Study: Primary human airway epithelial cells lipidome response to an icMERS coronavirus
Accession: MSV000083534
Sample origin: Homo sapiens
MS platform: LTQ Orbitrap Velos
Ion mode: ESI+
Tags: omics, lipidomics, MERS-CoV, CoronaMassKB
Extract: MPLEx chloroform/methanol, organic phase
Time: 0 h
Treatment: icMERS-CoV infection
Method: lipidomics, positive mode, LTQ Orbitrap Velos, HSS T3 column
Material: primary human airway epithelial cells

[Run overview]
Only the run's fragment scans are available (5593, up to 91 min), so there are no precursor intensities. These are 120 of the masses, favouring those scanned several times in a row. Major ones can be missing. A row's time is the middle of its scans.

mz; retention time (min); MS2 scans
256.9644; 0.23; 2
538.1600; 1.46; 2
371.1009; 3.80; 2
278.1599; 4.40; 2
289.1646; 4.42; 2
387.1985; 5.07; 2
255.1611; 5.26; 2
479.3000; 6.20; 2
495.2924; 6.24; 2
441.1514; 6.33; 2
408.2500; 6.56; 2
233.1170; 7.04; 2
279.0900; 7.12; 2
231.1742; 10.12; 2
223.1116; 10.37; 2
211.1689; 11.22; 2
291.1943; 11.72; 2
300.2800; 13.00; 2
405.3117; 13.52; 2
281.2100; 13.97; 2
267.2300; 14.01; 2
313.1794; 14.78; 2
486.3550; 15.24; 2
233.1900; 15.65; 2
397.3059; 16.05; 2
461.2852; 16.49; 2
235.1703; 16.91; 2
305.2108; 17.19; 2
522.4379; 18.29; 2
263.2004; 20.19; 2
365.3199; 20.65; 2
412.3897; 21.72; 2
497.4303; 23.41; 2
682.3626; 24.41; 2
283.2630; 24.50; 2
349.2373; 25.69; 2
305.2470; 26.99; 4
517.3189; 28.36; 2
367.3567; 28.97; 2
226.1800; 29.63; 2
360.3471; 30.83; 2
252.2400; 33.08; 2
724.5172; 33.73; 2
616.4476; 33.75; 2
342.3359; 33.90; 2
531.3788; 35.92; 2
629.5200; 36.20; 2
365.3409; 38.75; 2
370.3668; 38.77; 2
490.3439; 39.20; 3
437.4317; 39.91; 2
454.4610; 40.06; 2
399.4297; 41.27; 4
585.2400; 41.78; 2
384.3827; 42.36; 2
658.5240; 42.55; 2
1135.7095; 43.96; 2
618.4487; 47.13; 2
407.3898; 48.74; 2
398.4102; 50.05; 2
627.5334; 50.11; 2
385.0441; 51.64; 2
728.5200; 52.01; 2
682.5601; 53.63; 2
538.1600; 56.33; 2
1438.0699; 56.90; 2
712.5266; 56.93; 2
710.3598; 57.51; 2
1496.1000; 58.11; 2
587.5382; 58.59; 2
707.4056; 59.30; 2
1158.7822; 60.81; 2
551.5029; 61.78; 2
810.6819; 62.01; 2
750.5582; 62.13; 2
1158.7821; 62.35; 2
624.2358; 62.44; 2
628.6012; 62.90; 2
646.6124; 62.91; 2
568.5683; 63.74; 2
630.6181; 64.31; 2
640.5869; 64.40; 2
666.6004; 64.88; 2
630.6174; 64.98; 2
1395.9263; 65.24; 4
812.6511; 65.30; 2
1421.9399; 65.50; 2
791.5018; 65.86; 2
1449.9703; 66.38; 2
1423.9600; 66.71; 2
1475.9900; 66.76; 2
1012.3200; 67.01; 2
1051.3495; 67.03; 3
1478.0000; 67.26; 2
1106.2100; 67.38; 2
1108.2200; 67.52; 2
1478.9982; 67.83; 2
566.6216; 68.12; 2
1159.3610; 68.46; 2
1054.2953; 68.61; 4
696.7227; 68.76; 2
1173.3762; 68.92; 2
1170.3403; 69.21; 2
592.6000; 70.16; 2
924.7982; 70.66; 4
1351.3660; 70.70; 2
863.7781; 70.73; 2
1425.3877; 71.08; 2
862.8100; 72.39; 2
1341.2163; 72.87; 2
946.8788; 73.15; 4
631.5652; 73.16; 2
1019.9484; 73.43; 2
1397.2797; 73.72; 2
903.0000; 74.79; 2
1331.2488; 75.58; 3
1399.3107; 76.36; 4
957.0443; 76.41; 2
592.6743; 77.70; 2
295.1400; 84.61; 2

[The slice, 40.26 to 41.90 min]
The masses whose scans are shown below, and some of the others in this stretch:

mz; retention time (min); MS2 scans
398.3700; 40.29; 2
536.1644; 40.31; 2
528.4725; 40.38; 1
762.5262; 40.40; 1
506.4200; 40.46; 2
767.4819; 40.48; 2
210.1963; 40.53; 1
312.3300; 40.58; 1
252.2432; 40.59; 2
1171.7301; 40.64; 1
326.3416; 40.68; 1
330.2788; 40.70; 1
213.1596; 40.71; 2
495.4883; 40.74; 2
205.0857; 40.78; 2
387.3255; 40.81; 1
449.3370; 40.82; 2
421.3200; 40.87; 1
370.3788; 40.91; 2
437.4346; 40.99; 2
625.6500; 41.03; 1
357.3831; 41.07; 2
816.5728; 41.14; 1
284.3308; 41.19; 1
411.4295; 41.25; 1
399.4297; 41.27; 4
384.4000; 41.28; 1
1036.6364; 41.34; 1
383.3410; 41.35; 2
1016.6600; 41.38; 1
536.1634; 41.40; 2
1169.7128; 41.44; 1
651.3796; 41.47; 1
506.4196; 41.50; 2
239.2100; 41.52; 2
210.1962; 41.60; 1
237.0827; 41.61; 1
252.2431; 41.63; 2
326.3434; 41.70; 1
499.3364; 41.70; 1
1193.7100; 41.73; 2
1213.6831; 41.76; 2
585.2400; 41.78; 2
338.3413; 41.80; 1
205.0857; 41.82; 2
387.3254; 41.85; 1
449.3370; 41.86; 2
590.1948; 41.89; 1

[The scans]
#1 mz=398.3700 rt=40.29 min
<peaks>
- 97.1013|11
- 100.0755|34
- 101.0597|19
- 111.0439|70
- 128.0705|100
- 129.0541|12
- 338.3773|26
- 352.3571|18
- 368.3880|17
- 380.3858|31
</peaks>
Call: Fragments with one fitting formula: 128.0705 C6H10NO2+, 111.0439 C6H7O2+, 101.0597 C5H9O2+, 100.0755 C5H10NO+, 97.1013 C7H13+. No formula scored well. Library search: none.

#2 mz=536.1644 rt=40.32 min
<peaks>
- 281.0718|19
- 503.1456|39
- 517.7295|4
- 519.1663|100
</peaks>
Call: Reads as siloxane background ion. This scan alone may not settle the call.

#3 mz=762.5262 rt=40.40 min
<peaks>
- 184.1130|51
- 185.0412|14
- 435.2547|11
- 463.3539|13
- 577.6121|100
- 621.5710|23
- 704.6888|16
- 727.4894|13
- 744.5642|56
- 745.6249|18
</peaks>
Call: Best ion formula, uncertain: C40H77NO10P+. This ion alone may not settle the call. Some main peaks are unassigned, so the spectrum may be mixed.

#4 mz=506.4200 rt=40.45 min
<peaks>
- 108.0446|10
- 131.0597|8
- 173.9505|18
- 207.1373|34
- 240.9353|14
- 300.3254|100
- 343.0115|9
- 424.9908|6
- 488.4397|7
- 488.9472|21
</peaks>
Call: Best ion formula, uncertain: C31H56NO4+.
Annotated peaks:
- 207.1373: C13H19O2+
- 300.3254: C19H42NO+

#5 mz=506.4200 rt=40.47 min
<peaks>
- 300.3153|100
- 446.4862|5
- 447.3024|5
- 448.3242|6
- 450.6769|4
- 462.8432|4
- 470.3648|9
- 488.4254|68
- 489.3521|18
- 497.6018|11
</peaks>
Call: Best ion formula, uncertain: C31H56NO4+. This scan alone may not settle the call. Some main peaks are unassigned, so the spectrum may be mixed.

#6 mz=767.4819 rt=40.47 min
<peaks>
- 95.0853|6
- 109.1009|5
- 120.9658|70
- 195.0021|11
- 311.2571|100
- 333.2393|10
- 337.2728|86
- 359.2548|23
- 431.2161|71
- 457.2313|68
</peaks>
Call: Best ion formula, uncertain: C40H73NaO10P+.
Annotated peaks:
- 95.0853: C7H11+
- 109.1009: C8H13+
- 195.0021: C3H9NaO6P+
- 311.2571: C19H35O3+
- 333.2393: C19H34NaO3+
- 337.2728: C21H37O3+
- 359.2548: C21H36NaO3+
- 431.2161: C19H37NaO7P+
- 457.2313: C21H39NaO7P+

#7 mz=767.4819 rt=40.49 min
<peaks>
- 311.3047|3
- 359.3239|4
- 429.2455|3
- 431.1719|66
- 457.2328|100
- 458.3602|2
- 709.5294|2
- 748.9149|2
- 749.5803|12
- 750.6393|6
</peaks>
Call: Best ion formula, uncertain: C40H73NaO10P+.

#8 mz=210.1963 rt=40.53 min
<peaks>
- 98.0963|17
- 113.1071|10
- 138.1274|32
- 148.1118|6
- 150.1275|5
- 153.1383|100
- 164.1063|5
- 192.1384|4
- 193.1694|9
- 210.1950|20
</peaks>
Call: Likely formula C12H23N3 ([M+H]+, ion C12H24N3+).
Annotated peaks:
- 98.0963: C6H12N+
- 113.1071: C6H13N2+
- 138.1274: C9H16N+
- 150.1275: C10H16N+
- 153.1383: C9H17N2+
- 193.1694: C12H21N2+
- 210.1950: C12H24N3+ (precursor)

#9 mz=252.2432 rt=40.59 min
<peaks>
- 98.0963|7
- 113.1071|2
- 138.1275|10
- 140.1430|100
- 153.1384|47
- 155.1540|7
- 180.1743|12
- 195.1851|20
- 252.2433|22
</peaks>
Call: Likely formula C15H29N3 ([M+H]+, ion C15H30N3+).
Annotated peaks:
- 98.0963: C6H12N+
- 138.1275: C9H16N+
- 140.1430: C9H18N+
- 153.1384: C9H17N2+
- 155.1540: C9H19N2+
- 180.1743: C12H22N+
- 195.1851: C12H23N2+
- 252.2433: C15H30N3+ (precursor)

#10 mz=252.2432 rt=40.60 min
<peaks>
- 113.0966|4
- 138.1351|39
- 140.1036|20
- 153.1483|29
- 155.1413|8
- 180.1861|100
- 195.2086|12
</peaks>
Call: Composition C15H30N3+; not identified further. This scan alone may not settle the call. Some main peaks are unassigned, so the spectrum may be mixed.

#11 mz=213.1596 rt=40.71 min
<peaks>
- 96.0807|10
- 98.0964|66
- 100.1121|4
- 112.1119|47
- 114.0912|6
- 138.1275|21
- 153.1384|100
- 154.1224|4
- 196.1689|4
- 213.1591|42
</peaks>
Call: Likely formula C11H20N2O2 ([M+H]+, ion C11H21N2O2+).
Annotated peaks:
- 96.0807: C6H10N+
- 98.0964: C6H12N+
- 112.1119: C7H14N+
- 114.0912: C6H12NO+
- 138.1275: C9H16N+
- 153.1384: C9H17N2+
- 154.1224: C9H16NO+
- 213.1591: C11H21N2O2+ (precursor)

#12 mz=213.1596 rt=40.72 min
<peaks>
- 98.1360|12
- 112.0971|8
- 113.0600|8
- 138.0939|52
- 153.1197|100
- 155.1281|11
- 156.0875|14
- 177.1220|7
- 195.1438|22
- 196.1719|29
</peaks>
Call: Composition C11H21N2O2+; not identified further. This scan alone may not settle the call. Some main peaks are unassigned, so the spectrum may be mixed.

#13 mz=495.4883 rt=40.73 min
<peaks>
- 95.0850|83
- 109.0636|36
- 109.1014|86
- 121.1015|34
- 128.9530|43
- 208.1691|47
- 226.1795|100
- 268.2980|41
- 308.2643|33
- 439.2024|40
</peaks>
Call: Best ion formula, uncertain: C31H63N2O2+. This scan alone may not settle the call.
Annotated peaks:
- 95.0850: C7H11+
- 109.1014: C8H13+
- 121.1015: C9H13+
- 208.1691: C13H22NO+
- 226.1795: C13H24NO2+

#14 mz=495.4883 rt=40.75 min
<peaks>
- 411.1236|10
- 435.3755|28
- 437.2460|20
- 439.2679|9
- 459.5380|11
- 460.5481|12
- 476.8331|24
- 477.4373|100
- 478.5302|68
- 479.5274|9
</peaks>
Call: Composition C31H63N2O2+; not identified further. This scan alone may not settle the call. Some main peaks are unassigned, so the spectrum may be mixed.

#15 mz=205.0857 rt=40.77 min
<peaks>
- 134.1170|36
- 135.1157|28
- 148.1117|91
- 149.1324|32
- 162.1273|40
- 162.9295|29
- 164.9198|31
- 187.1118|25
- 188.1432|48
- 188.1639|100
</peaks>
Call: Best ion formula, uncertain: C12H13O3+. This spectrum alone may not be enough to confirm it.

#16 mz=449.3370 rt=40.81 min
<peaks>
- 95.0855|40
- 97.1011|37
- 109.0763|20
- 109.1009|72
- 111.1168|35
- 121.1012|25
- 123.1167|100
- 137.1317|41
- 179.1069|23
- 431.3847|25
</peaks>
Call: Best ion formula, uncertain: C26H45N2O4+. This scan alone may not settle the call.
Annotated peaks:
- 95.0855: C7H11+
- 97.1011: C7H13+
- 109.0763: C6H9N2+
- 109.1009: C8H13+
- 111.1168: C8H15+
- 121.1012: C9H13+
- 123.1167: C9H15+
- 137.1317: C10H17+
- 179.1069: C11H15O2+

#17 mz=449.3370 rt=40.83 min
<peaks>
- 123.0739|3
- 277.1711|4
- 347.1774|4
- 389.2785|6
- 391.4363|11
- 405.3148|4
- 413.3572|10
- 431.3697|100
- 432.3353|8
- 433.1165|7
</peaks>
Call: Best ion formula, uncertain: C26H45N2O4+. This scan alone may not settle the call. Some main peaks are unassigned, so the spectrum may be mixed.

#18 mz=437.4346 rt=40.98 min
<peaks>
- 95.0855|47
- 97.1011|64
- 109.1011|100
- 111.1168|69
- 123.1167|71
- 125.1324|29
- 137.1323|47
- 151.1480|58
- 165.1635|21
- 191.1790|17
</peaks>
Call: Likely formula C29H56O2 ([M+H]+, ion C29H57O2+).
Annotated peaks:
- 95.0855: C7H11+
- 97.1011: C7H13+
- 109.1011: C8H13+
- 111.1168: C8H15+
- 123.1167: C9H15+
- 125.1324: C9H17+
- 137.1323: C10H17+
- 151.1480: C11H19+
- 165.1635: C12H21+
- 191.1790: C14H23+

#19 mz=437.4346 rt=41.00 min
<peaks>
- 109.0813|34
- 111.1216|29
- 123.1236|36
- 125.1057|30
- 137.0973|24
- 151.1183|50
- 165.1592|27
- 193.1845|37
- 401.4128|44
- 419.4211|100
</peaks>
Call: Best ion formula, uncertain: C29H57O2+. Some main peaks are unassigned, so the spectrum may be mixed.

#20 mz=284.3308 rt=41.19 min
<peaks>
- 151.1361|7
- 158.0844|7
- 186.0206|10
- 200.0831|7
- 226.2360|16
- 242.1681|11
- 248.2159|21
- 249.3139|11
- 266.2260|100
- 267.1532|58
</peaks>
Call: Best ion formula, uncertain: C19H42N+.

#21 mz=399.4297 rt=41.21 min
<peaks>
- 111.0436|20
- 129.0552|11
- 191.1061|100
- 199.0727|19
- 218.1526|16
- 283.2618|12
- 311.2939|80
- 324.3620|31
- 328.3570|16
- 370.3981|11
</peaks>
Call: Fragments with one fitting formula: 129.0552 C6H9O3+. No formula scored well. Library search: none.

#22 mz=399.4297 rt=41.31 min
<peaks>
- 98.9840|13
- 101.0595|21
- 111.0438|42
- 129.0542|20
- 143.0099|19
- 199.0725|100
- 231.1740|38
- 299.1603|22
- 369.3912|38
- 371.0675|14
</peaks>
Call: Fragments with one fitting formula: 111.0438 C6H7O2+, 101.0595 C5H9O2+. No formula scored well. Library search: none.

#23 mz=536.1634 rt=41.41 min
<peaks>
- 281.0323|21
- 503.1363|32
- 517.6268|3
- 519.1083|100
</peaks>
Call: Reads as siloxane background ion. This scan alone may not settle the call.

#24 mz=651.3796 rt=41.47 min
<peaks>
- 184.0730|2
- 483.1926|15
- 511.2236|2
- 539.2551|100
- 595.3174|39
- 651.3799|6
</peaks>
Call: Mass differences fit C4H8 to 595.3174. Formula candidates: C39H56O6P+ 0.51; C28H59O16+ 0.38. The first would be C39H55O6P as [M+H]+. Assuming C39H56O6P+: fragment formulas: 595.3174 C35H48O6P+, 539.2551 C31H40O6P+, 483.1926 C27H32O6P+. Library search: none.

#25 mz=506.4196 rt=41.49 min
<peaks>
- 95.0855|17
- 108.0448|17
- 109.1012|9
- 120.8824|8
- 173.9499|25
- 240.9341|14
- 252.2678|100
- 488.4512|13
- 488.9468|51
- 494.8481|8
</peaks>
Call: Best ion formula, uncertain: C31H56NO4+.
Annotated peaks:
- 95.0855: C7H11+
- 108.0448: C6H6NO+
- 109.1012: C8H13+
- 252.2678: C17H34N+

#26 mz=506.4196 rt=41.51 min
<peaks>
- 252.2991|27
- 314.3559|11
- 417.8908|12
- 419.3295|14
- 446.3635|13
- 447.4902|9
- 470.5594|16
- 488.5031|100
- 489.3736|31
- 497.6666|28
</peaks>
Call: Best ion formula, uncertain: C31H56NO4+. This scan alone may not settle the call. Some main peaks are unassigned, so the spectrum may be mixed.

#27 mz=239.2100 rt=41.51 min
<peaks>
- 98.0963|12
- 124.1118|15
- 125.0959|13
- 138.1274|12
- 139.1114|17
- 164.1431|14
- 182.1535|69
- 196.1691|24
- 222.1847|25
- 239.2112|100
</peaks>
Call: Likely formula C14H26N2O ([M+H]+, ion C14H27N2O+).
Annotated peaks:
- 98.0963: C6H12N+
- 124.1118: C8H14N+
- 125.0959: C8H13O+
- 138.1274: C9H16N+
- 139.1114: C9H15O+
- 164.1431: C11H18N+
- 182.1535: C11H20NO+
- 196.1691: C12H22NO+
- 222.1847: C14H24NO+
- 239.2112: C14H27N2O+ (precursor)

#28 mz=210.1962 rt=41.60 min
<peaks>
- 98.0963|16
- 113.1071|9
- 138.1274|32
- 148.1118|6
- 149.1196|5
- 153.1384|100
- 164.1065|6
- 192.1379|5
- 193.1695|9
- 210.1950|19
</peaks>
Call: Likely formula C12H23N3 ([M+H]+, ion C12H24N3+).
Annotated peaks:
- 98.0963: C6H12N+
- 113.1071: C6H13N2+
- 138.1274: C9H16N+
- 153.1384: C9H17N2+
- 193.1695: C12H21N2+
- 210.1950: C12H24N3+ (precursor)

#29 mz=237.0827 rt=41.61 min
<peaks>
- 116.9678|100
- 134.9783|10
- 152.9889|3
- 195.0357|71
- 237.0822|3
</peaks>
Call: Reads as inorganic or metal-containing ion.

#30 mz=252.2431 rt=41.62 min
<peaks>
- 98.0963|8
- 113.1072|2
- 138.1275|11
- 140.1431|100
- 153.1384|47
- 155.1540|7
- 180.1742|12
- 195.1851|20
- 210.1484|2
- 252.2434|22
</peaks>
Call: Likely formula C15H29N3 ([M+H]+, ion C15H30N3+).
Annotated peaks:
- 98.0963: C6H12N+
- 138.1275: C9H16N+
- 140.1431: C9H18N+
- 153.1384: C9H17N2+
- 155.1540: C9H19N2+
- 180.1742: C12H22N+
- 195.1851: C12H23N2+
- 252.2434: C15H30N3+ (precursor)

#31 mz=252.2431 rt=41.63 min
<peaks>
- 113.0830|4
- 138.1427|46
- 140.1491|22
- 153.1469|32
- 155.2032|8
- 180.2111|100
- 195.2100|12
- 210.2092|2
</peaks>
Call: Composition C15H30N3+; not identified further. This scan alone may not settle the call. Some main peaks are unassigned, so the spectrum may be mixed.

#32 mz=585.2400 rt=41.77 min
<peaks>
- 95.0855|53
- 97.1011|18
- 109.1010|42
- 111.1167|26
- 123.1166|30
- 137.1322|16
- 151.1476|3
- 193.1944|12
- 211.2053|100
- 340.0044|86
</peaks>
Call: Fragments with one fitting formula: 137.1322 C10H17+, 123.1166 C9H15+, 111.1167 C8H15+, 109.1010 C8H13+, 97.1011 C7H13+, 95.0855 C7H11+. Formula candidates: C34H37N2O5S+ 0.09. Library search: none.

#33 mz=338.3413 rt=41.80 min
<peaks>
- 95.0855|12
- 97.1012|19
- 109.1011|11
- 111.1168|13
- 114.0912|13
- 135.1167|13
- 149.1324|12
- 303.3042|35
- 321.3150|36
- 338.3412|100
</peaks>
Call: Likely formula C22H43NO ([M+H]+, ion C22H44NO+). Class: Fatty Acyls.
Annotated peaks:
- 95.0855: C7H11+
- 97.1012: C7H13+
- 109.1011: C8H13+
- 111.1168: C8H15+
- 114.0912: C6H12NO+
- 135.1167: C10H15+
- 149.1324: C11H17+
- 303.3042: C22H39+
- 321.3150: C22H41O+
- 338.3412: C22H44NO+ (precursor)

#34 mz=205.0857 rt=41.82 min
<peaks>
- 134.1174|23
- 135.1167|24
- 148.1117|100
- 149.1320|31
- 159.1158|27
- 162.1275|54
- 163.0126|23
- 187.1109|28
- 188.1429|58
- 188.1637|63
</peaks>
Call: Best ion formula, uncertain: C12H13O3+. This spectrum alone may not be enough to confirm it.

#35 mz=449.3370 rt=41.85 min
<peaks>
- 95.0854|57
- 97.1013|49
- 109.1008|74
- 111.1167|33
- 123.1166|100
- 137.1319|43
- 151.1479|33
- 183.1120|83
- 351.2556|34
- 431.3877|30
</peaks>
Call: Best ion formula, uncertain: C26H45N2O4+. This scan alone may not settle the call.
Annotated peaks:
- 95.0854: C7H11+
- 97.1013: C7H13+
- 109.1008: C8H13+
- 111.1167: C8H15+
- 123.1166: C9H15+
- 137.1319: C10H17+
- 151.1479: C11H19+
- 183.1120: C9H15N2O2+
- 351.2556: C24H33NO+•

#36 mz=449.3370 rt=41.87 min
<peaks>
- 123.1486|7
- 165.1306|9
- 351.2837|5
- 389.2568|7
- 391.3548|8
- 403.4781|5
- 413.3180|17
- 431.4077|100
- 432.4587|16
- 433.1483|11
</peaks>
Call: Best ion formula, uncertain: C26H45N2O4+. This scan alone may not settle the call. Some main peaks are unassigned, so the spectrum may be mixed.

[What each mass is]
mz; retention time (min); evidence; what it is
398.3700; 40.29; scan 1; unknown
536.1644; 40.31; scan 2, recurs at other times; probably a siloxane background ion (perhaps background, or a peak's tail)
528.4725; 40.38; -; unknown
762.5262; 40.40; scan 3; tentatively C40H77NO10P+ (the spectrum may be mixed)
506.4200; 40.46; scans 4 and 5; tentatively C31H56NO4+
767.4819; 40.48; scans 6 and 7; tentatively C40H73NaO10P+
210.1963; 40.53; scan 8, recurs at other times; probably C12H23N3 [M+H]+ (perhaps background, or a peak's tail)
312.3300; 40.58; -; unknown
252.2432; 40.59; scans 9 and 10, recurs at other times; probably C15H29N3 [M+H]+ (perhaps background, or a peak's tail)
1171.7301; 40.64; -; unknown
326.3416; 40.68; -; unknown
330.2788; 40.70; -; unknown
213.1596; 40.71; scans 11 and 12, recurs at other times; probably C11H20N2O2 [M+H]+ (perhaps background, or a peak's tail)
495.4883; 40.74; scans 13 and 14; tentatively C31H63N2O2+
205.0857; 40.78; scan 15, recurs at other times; tentatively C12H13O3+ (perhaps background, or a peak's tail)
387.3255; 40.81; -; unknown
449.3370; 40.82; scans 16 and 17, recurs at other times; tentatively C26H45N2O4+ (perhaps background, or a peak's tail)
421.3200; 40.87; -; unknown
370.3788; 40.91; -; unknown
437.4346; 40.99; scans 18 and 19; probably C29H56O2 [M+H]+
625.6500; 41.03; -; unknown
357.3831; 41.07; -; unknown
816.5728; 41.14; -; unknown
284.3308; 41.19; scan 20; tentatively C19H42N+
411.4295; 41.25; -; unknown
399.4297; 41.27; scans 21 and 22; unknown
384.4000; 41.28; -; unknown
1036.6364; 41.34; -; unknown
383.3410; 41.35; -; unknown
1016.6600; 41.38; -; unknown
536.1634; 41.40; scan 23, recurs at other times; probably a siloxane background ion (perhaps background, or a peak's tail)
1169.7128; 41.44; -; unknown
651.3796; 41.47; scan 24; unknown
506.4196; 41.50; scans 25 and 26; tentatively C31H56NO4+
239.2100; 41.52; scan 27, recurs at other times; probably C14H26N2O [M+H]+ (perhaps background, or a peak's tail)
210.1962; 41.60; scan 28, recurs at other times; probably C12H23N3 [M+H]+ (perhaps background, or a peak's tail)
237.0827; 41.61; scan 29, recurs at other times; probably an inorganic or metal-containing ion (perhaps background, or a peak's tail)
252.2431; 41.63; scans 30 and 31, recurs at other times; probably C15H29N3 [M+H]+ (perhaps background, or a peak's tail)
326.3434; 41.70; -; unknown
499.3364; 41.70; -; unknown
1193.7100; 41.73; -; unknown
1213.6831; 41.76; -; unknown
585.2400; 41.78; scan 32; unknown
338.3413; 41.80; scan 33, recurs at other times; probably C22H43NO [M+H]+ (perhaps background, or a peak's tail)
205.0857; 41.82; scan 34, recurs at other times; tentatively C12H13O3+ (perhaps background, or a peak's tail)
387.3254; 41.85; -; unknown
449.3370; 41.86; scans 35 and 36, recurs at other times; tentatively C26H45N2O4+ (perhaps background, or a peak's tail)
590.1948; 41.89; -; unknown